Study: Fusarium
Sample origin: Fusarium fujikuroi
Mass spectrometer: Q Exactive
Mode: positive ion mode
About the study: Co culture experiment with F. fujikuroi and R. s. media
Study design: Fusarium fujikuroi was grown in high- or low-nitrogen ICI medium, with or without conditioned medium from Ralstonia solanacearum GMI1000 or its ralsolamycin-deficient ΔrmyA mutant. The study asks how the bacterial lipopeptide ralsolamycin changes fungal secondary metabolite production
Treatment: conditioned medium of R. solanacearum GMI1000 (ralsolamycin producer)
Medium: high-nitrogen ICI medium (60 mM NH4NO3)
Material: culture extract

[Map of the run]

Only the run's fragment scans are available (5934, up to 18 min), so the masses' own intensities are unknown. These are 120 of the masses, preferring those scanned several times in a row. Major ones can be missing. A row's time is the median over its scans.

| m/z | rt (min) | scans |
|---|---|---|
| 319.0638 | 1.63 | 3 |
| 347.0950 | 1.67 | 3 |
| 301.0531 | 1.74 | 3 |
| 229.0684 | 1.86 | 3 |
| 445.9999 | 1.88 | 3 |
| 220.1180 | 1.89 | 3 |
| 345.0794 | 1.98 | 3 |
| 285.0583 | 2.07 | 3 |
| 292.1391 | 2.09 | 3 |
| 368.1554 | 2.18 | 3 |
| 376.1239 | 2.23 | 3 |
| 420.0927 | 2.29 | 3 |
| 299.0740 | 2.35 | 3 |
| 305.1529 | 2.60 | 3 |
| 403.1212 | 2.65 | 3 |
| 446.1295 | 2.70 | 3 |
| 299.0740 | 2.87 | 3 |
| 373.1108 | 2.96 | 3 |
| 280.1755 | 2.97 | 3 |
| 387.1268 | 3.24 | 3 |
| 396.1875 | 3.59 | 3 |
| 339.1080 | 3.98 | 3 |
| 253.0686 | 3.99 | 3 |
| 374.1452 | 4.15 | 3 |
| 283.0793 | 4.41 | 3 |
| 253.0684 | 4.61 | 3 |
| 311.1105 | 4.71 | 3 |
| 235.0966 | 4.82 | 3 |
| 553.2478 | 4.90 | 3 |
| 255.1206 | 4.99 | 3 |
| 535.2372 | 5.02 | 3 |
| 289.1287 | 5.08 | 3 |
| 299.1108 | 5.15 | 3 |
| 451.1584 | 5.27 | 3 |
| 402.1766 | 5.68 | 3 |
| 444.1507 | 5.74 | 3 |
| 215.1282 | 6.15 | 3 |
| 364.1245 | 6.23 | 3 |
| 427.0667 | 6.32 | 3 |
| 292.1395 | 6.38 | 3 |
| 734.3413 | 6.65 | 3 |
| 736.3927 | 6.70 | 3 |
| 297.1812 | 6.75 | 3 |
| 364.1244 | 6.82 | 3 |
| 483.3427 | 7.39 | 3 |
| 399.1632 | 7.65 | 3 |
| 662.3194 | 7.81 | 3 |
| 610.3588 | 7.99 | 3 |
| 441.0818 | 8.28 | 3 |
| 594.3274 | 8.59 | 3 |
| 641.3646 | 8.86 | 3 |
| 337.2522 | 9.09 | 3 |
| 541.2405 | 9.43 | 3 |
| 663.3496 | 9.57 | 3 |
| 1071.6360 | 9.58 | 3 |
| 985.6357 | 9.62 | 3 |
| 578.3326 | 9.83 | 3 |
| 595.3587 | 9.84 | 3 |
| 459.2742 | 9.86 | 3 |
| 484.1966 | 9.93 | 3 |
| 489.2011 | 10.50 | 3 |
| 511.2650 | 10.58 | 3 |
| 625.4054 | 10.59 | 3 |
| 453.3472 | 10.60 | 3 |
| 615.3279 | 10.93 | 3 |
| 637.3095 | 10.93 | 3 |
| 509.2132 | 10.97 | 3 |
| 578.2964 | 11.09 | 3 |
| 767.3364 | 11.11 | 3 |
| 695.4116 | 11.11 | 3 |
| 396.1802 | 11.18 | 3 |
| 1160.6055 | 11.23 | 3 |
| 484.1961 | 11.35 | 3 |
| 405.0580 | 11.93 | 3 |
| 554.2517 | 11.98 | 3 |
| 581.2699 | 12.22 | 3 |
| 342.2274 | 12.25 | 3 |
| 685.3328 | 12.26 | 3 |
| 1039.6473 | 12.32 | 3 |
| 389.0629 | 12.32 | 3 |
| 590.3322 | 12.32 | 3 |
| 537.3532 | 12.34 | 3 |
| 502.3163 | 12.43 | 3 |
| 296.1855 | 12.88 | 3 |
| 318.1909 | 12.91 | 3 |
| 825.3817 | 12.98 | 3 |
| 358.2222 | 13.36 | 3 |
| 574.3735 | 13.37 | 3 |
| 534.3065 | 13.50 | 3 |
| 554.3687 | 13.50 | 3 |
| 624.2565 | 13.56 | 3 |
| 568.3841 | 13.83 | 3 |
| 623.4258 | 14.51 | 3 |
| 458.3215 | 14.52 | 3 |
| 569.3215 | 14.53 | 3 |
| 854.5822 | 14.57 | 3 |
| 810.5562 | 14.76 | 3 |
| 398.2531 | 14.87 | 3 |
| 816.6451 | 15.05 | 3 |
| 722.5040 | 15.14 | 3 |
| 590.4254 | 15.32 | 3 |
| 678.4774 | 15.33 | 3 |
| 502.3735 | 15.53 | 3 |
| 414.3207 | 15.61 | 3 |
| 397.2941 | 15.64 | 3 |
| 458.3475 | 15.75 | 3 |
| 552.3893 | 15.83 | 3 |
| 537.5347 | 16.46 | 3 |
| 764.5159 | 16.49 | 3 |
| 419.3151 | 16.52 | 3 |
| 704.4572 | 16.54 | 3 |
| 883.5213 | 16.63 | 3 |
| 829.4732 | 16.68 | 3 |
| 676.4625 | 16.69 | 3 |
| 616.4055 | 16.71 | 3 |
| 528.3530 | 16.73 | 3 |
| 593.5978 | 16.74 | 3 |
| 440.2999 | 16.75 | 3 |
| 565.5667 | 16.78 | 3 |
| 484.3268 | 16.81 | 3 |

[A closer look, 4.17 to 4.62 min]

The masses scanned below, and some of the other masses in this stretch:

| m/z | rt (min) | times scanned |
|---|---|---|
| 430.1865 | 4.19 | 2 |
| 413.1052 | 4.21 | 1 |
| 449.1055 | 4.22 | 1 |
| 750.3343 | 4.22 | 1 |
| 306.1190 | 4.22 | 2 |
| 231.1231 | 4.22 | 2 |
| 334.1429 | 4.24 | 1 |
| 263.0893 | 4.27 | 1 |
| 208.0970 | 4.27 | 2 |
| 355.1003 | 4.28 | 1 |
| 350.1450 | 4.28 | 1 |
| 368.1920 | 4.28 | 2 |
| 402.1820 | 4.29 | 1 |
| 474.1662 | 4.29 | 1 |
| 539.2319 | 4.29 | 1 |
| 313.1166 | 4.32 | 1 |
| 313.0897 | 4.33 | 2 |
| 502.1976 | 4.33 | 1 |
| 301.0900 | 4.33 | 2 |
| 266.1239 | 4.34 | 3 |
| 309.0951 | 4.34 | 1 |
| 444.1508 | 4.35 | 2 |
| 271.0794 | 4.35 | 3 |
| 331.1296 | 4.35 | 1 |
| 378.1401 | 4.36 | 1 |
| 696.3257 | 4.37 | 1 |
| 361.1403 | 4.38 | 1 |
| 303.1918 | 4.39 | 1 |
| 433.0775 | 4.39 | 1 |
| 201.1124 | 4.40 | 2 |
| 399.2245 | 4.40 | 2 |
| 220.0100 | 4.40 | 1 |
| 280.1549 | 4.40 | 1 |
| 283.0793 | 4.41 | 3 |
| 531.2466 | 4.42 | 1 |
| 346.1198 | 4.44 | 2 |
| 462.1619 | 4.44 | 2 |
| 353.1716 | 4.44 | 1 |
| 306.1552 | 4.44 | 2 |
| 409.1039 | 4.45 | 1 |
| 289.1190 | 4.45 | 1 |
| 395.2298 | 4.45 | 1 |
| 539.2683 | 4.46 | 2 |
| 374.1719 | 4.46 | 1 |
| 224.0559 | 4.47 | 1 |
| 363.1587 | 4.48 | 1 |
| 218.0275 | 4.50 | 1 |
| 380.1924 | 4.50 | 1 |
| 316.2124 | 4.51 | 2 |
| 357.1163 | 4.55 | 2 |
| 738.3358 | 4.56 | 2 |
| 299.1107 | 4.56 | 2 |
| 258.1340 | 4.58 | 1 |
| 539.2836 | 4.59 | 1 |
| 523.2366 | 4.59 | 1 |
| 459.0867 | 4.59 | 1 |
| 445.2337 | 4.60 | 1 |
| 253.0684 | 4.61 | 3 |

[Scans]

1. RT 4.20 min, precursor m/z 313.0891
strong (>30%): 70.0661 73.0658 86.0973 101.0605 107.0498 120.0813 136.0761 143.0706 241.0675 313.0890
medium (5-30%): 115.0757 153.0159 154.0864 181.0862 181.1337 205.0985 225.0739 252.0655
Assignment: Low-mass fragments fit 115.0757 C6H11O2+, 107.0498 C7H7O+, 101.0605 C5H9O2+, 86.0973 C5H12N+.

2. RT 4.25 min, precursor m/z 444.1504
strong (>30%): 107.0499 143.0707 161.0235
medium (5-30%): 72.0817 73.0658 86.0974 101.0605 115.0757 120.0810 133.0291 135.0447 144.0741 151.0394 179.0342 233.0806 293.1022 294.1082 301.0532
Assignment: Formula candidates: C19H26NO11+ 0.64. Under C19H26NO11+: fragment formulas: 293.1022 C15H17O6+, 233.0806 C13H13O4+, 179.0342 C9H7O4+, 161.0235 C9H5O3+, 151.0394 C8H7O3+, 135.0447 C8H7O2+, 133.0291 C8H5O2+, 115.0757 C6H11O2+, 107.0499 C7H7O+, 101.0605 C5H9O2+, 73.0658 C4H9O+.

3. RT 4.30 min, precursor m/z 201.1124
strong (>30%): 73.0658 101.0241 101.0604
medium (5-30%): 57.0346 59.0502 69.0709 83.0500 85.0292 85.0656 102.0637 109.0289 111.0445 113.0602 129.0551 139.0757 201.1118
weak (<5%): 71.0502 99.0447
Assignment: Composition C10H17O4+; not identified further.
Fragment ions:
201.1118 precursor
139.0757 C8H11O2+ (loss of C2H6O2)
129.0551 C6H9O3+ (loss of C4H8O)
113.0602 C6H9O2+ (loss of C4H8O2)
111.0445 C6H7O2+ (loss of C4H10O2)
109.0289 C6H5O2+
101.0604 C5H9O2+ (loss of C5H8O2)
101.0241 C4H5O3+ (loss of C6H12O)
99.0447 C5H7O2+ (loss of C5H10O2)
85.0656 C5H9O+ (loss of C5H8O3)
85.0292 C4H5O2+ (loss of C6H12O2)
83.0500 C5H7O+ (loss of C5H10O3)
73.0658 C4H9O+ (loss of C6H8O3)
71.0502 C4H7O+ (loss of C6H10O3)
69.0709 C5H9+ (loss of C5H8O4)
59.0502 C3H7O+ (loss of C7H10O3)
57.0346 C3H5O+ (loss of C7H12O3)

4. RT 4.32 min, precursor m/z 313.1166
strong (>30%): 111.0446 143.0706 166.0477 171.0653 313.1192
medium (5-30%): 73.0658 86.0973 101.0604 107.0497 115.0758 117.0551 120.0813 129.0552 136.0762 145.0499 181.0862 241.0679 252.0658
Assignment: Low-mass fragments fit 136.0762 C8H10NO+, 129.0552 C6H9O3+, 120.0813 C8H10N+, 117.0551 C5H9O3+, 115.0758 C6H11O2+, 111.0446 C6H7O2+, 107.0497 C7H7O+, 101.0604 C5H9O2+, 86.0973 C5H12N+.

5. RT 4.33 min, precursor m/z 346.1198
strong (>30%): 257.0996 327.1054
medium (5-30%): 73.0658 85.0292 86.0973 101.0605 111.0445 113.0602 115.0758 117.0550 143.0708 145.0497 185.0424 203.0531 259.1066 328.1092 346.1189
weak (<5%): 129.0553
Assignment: Low-mass fragments fit 117.0550 C5H9O3+, 115.0758 C6H11O2+, 113.0602 C6H9O2+, 111.0445 C6H7O2+, 101.0605 C5H9O2+, 86.0973 C5H12N+, 85.0292 C4H5O2+.

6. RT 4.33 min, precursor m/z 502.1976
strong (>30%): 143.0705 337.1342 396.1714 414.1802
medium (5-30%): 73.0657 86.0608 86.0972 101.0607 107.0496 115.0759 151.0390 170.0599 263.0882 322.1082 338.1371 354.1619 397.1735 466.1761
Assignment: Low-mass fragments fit 115.0759 C6H11O2+, 107.0496 C7H7O+, 101.0607 C5H9O2+, 86.0972 C5H12N+, 86.0608 C4H8NO+, 73.0657 C4H9O+.

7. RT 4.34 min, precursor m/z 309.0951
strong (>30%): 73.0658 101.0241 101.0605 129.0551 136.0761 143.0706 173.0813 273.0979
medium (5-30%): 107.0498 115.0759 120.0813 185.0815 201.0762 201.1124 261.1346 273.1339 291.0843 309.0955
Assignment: Low-mass fragments fit 136.0761 C8H10NO+, 129.0551 C6H9O3+, 120.0813 C8H10N+, 115.0759 C6H11O2+, 107.0498 C7H7O+, 101.0605 C5H9O2+, 101.0241 C4H5O3+.

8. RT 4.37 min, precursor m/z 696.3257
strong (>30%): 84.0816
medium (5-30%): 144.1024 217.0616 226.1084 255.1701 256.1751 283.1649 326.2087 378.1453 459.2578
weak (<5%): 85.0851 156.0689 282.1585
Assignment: Low-mass fragments fit 144.1024 C7H14NO2+, 84.0816 C5H10N+. Formula candidates: C38H47N3NaO8+ 0.15.

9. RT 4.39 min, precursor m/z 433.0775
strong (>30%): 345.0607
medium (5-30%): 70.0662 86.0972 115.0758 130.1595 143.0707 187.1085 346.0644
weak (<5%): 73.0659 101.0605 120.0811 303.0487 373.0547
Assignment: Low-mass fragments fit 130.1595 C8H20N+, 115.0758 C6H11O2+, 86.0972 C5H12N+. Formula candidates: C12H23N2O11P2+ 0.15.

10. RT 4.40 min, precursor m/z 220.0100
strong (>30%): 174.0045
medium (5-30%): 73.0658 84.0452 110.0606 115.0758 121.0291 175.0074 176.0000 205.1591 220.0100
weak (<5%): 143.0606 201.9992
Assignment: Losses from the precursor: CH2O2 to 174.0045. Formula candidates: C7H10NO3S2+ 0.74. The first would be C7H9NO3S2 as [M+H]+. Under C7H10NO3S2+: assigned product ions: 201.9992 C7H8NO2S2+, 174.0045 C6H8NOS2+, 121.0291 C7H5O2+, 110.0606 C6H8NO+, 84.0452 C4H6NO+, 73.0658 C4H9O+.

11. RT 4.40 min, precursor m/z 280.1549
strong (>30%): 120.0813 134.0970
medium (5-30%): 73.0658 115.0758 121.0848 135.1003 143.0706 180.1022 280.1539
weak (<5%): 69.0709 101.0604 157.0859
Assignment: Losses from the precursor: C6H10O4 to 134.0970. Low-mass fragments fit 134.0970 C9H12N+, 120.0813 C8H10N+, 115.0758 C6H11O2+. Formula candidates: C15H22NO4+ 0.23. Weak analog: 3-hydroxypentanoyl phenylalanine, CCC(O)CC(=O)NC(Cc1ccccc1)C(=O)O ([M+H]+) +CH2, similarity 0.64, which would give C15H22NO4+.

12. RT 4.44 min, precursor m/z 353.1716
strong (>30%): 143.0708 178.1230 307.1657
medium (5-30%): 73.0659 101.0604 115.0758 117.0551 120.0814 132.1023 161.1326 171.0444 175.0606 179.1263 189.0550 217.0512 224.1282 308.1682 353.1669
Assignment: Low-mass fragments fit 161.1326 C12H17+, 132.1023 C6H14NO2+, 120.0814 C8H10N+, 117.0551 C5H9O3+, 115.0758 C6H11O2+, 101.0604 C5H9O2+. Formula candidates: C17H25N2O6+ 0.42.

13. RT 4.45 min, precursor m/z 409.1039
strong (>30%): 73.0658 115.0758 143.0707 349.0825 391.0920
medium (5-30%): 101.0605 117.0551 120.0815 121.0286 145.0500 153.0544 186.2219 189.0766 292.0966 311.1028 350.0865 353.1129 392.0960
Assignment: Formula candidates: C19H19F2N2O4S+ 0.84. The first would be C19H18F2N2O4S as [M+H]+. Under C19H19F2N2O4S+: fragments: 391.0920 C19H17F2N2O3S+, 353.1129 C17H19F2N2O2S+, 349.0825 C17H15F2N2O2S+, 145.0500 C6H9O4+, 121.0286 C7H5O2+, 117.0551 C5H9O3+, 115.0758 C6H11O2+, 101.0605 C5H9O2+, 73.0658 C4H9O+.

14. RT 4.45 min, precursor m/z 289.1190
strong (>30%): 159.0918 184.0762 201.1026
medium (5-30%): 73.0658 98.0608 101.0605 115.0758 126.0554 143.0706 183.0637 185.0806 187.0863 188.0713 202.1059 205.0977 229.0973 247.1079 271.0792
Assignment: Low-mass fragments fit 159.0918 C10H11N2+, 126.0554 C6H8NO2+, 115.0758 C6H11O2+, 101.0605 C5H9O2+, 98.0608 C5H8NO+. Formula candidates: C15H17N2O4+ 0.41.

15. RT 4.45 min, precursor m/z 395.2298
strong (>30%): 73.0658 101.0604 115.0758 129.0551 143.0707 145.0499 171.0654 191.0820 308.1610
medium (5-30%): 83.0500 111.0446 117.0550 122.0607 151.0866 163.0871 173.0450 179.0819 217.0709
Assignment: Low-mass fragments fit 129.0551 C6H9O3+, 122.0607 C7H8NO+, 117.0550 C5H9O3+, 115.0758 C6H11O2+, 111.0446 C6H7O2+, 101.0604 C5H9O2+, 83.0500 C5H7O+.

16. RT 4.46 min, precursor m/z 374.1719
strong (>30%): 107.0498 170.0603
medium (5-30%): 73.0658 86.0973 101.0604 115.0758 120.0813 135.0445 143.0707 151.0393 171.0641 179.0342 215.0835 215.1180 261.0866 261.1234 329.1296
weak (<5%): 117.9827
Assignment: Tentative composition C19H24N3O5+. A better scan would help confirm this.
Fragment ions:
261.1234 C14H17N2O3+ (loss of C5H7NO2)
215.1180 C13H15N2O+ (loss of C6H9NO4)
179.0342 C9H7O4+ (loss of C10H17N3O)
170.0603 C11H8NO+
151.0393 C8H7O3+
135.0445 C8H7O2+
120.0813 C8H10N+
115.0758 C6H11O2+
107.0498 C7H7O+
101.0604 C5H9O2+
86.0973 C5H12N+
73.0658 C4H9O+

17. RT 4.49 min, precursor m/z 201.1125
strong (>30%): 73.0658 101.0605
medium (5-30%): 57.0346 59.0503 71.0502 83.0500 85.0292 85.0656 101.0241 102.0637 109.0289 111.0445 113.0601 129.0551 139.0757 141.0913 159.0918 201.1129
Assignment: Composition C10H17O4+; not identified further.
Fragment ions:
201.1129 precursor
141.0913 C8H13O2+ (loss of C2H4O2)
139.0757 C8H11O2+ (loss of C2H6O2)
129.0551 C6H9O3+ (loss of C4H8O)
113.0601 C6H9O2+ (loss of C4H8O2)
111.0445 C6H7O2+ (loss of C4H10O2)
109.0289 C6H5O2+
101.0605 C5H9O2+ (loss of C5H8O2)
101.0241 C4H5O3+ (loss of C6H12O)
85.0656 C5H9O+ (loss of C5H8O3)
85.0292 C4H5O2+ (loss of C6H12O2)
83.0500 C5H7O+ (loss of C5H10O3)
73.0658 C4H9O+ (loss of C6H8O3)
71.0502 C4H7O+ (loss of C6H10O3)
59.0503 C3H7O+ (loss of C7H10O3)
57.0346 C3H5O+ (loss of C7H12O3)

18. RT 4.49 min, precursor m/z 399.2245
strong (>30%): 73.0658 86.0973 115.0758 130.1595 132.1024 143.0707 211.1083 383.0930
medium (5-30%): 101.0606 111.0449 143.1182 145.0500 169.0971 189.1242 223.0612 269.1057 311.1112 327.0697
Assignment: Low-mass fragments fit 143.1182 C7H15N2O+, 132.1024 C6H14NO2+, 130.1595 C8H20N+, 115.0758 C6H11O2+, 111.0449 C6H7O2+, 101.0606 C5H9O2+, 86.0973 C5H12N+.

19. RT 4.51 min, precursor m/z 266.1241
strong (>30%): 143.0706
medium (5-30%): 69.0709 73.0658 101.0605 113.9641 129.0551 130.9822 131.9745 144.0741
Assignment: Low-mass fragments fit 129.0551 C6H9O3+, 101.0605 C5H9O2+.

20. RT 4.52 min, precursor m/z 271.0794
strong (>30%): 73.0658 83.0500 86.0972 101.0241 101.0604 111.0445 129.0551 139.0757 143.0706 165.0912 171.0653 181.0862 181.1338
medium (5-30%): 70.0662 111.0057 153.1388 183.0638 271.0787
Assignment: Low-mass fragments fit 129.0551 C6H9O3+, 111.0445 C6H7O2+, 101.0604 C5H9O2+, 101.0241 C4H5O3+, 83.0500 C5H7O+.

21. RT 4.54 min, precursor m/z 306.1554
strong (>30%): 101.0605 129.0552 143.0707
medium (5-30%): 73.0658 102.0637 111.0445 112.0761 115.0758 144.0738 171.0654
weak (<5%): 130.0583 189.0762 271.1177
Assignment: Tentative composition C13H24NO7+.
Fragment ions:
271.1177 C13H19O6+ (loss of H2O + NH3)
189.0762 C8H13O5+ (loss of C5H11NO2)
171.0654 C8H11O4+ (loss of C5H13NO3)
129.0552 C6H9O3+ (loss of C7H15NO4)
115.0758 C6H11O2+ (loss of C7H13NO5)
111.0445 C6H7O2+ (loss of C7H17NO5)
101.0605 C5H9O2+
73.0658 C4H9O+

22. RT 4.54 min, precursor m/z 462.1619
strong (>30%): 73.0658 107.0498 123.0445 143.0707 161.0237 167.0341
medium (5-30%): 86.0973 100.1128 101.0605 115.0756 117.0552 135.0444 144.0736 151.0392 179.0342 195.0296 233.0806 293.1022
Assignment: Low-mass fragments fit 123.0445 C7H7O2+, 117.0552 C5H9O3+, 115.0756 C6H11O2+, 107.0498 C7H7O+, 101.0605 C5H9O2+, 100.1128 C6H14N+, 86.0973 C5H12N+. Formula candidates: C19H28NO12+ 0.23.

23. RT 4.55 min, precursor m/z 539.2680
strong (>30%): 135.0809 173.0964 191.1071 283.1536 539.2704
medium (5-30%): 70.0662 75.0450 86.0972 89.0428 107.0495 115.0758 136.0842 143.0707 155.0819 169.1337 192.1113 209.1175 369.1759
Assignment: Low-mass fragments fit 155.0819 C7H11N2O2+, 135.0809 C9H11O+, 115.0758 C6H11O2+, 107.0495 C7H7O+, 86.0972 C5H12N+, 75.0450 C3H7O2+.

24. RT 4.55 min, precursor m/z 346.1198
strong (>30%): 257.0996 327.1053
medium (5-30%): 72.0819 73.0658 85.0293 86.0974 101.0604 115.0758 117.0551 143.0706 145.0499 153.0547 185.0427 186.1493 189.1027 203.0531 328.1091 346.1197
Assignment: Low-mass fragments fit 117.0551 C5H9O3+, 115.0758 C6H11O2+, 101.0604 C5H9O2+, 86.0974 C5H12N+, 85.0293 C4H5O2+.

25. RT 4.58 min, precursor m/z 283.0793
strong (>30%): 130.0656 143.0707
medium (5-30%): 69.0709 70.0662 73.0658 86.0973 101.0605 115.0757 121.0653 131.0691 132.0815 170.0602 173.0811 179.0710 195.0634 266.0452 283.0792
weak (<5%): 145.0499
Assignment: Tentative composition C11H16NaO7+. This ion alone may not settle the call.
Fragment ions:
283.0792 precursor
195.0634 C8H12NaO4+ (loss of C3H4O3)
179.0710 C10H11O3+
173.0811 C8H13O4+ (loss of C3H3NaO3)
145.0499 C6H9O4+ (loss of C5H7NaO3)
121.0653 C8H9O+ (loss of C3H7NaO6)
115.0757 C6H11O2+ (loss of C5H5NaO5)
101.0605 C5H9O2+ (loss of C6H7NaO5)
73.0658 C4H9O+
69.0709 C5H9+

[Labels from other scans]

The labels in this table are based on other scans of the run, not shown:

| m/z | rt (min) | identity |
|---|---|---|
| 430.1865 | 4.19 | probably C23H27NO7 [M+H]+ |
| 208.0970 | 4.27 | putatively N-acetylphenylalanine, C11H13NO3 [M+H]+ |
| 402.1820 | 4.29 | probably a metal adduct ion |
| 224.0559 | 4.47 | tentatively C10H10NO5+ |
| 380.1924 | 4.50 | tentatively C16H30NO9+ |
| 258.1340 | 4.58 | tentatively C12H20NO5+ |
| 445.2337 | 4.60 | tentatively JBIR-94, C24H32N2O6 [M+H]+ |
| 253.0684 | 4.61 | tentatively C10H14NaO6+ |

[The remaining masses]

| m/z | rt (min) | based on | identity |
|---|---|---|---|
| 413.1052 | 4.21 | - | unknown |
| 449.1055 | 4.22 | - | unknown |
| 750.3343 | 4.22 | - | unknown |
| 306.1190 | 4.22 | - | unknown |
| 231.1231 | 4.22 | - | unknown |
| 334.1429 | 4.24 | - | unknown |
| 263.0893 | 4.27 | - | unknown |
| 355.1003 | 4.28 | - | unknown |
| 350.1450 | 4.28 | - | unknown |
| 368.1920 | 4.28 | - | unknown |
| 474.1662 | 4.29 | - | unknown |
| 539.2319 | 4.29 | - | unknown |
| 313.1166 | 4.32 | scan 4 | unknown |
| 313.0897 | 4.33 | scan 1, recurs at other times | unknown (perhaps background, or a peak's tail) |
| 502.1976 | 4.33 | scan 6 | unknown |
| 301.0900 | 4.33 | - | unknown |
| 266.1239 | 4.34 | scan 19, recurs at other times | unknown (perhaps background, or a peak's tail) |
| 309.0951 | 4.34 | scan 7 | unknown |
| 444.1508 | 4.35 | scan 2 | unknown |
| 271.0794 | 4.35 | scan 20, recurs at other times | unknown (perhaps background, or a peak's tail) |
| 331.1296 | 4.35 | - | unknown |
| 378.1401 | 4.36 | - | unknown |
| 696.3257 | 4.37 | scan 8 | unknown |
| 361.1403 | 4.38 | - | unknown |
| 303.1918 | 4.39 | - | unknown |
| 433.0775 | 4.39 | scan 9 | unknown |
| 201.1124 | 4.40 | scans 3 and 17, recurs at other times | C10H17O4+ (perhaps background, or a peak's tail) |
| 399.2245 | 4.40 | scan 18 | unknown |
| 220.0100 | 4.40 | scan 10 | unknown |
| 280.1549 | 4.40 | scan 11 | unknown |
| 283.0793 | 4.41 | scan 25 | tentatively C11H16NaO7+ |
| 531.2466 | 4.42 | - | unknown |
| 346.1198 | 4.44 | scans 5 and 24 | unknown |
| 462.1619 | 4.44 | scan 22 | unknown |
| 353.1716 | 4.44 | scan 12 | unknown |
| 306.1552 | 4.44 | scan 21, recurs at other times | tentatively C13H24NO7+ (perhaps background, or a peak's tail) |
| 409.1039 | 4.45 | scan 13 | unknown |
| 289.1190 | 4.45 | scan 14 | unknown |
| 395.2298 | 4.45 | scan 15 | unknown |
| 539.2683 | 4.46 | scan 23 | unknown |
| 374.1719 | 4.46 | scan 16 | tentatively C19H24N3O5+ |
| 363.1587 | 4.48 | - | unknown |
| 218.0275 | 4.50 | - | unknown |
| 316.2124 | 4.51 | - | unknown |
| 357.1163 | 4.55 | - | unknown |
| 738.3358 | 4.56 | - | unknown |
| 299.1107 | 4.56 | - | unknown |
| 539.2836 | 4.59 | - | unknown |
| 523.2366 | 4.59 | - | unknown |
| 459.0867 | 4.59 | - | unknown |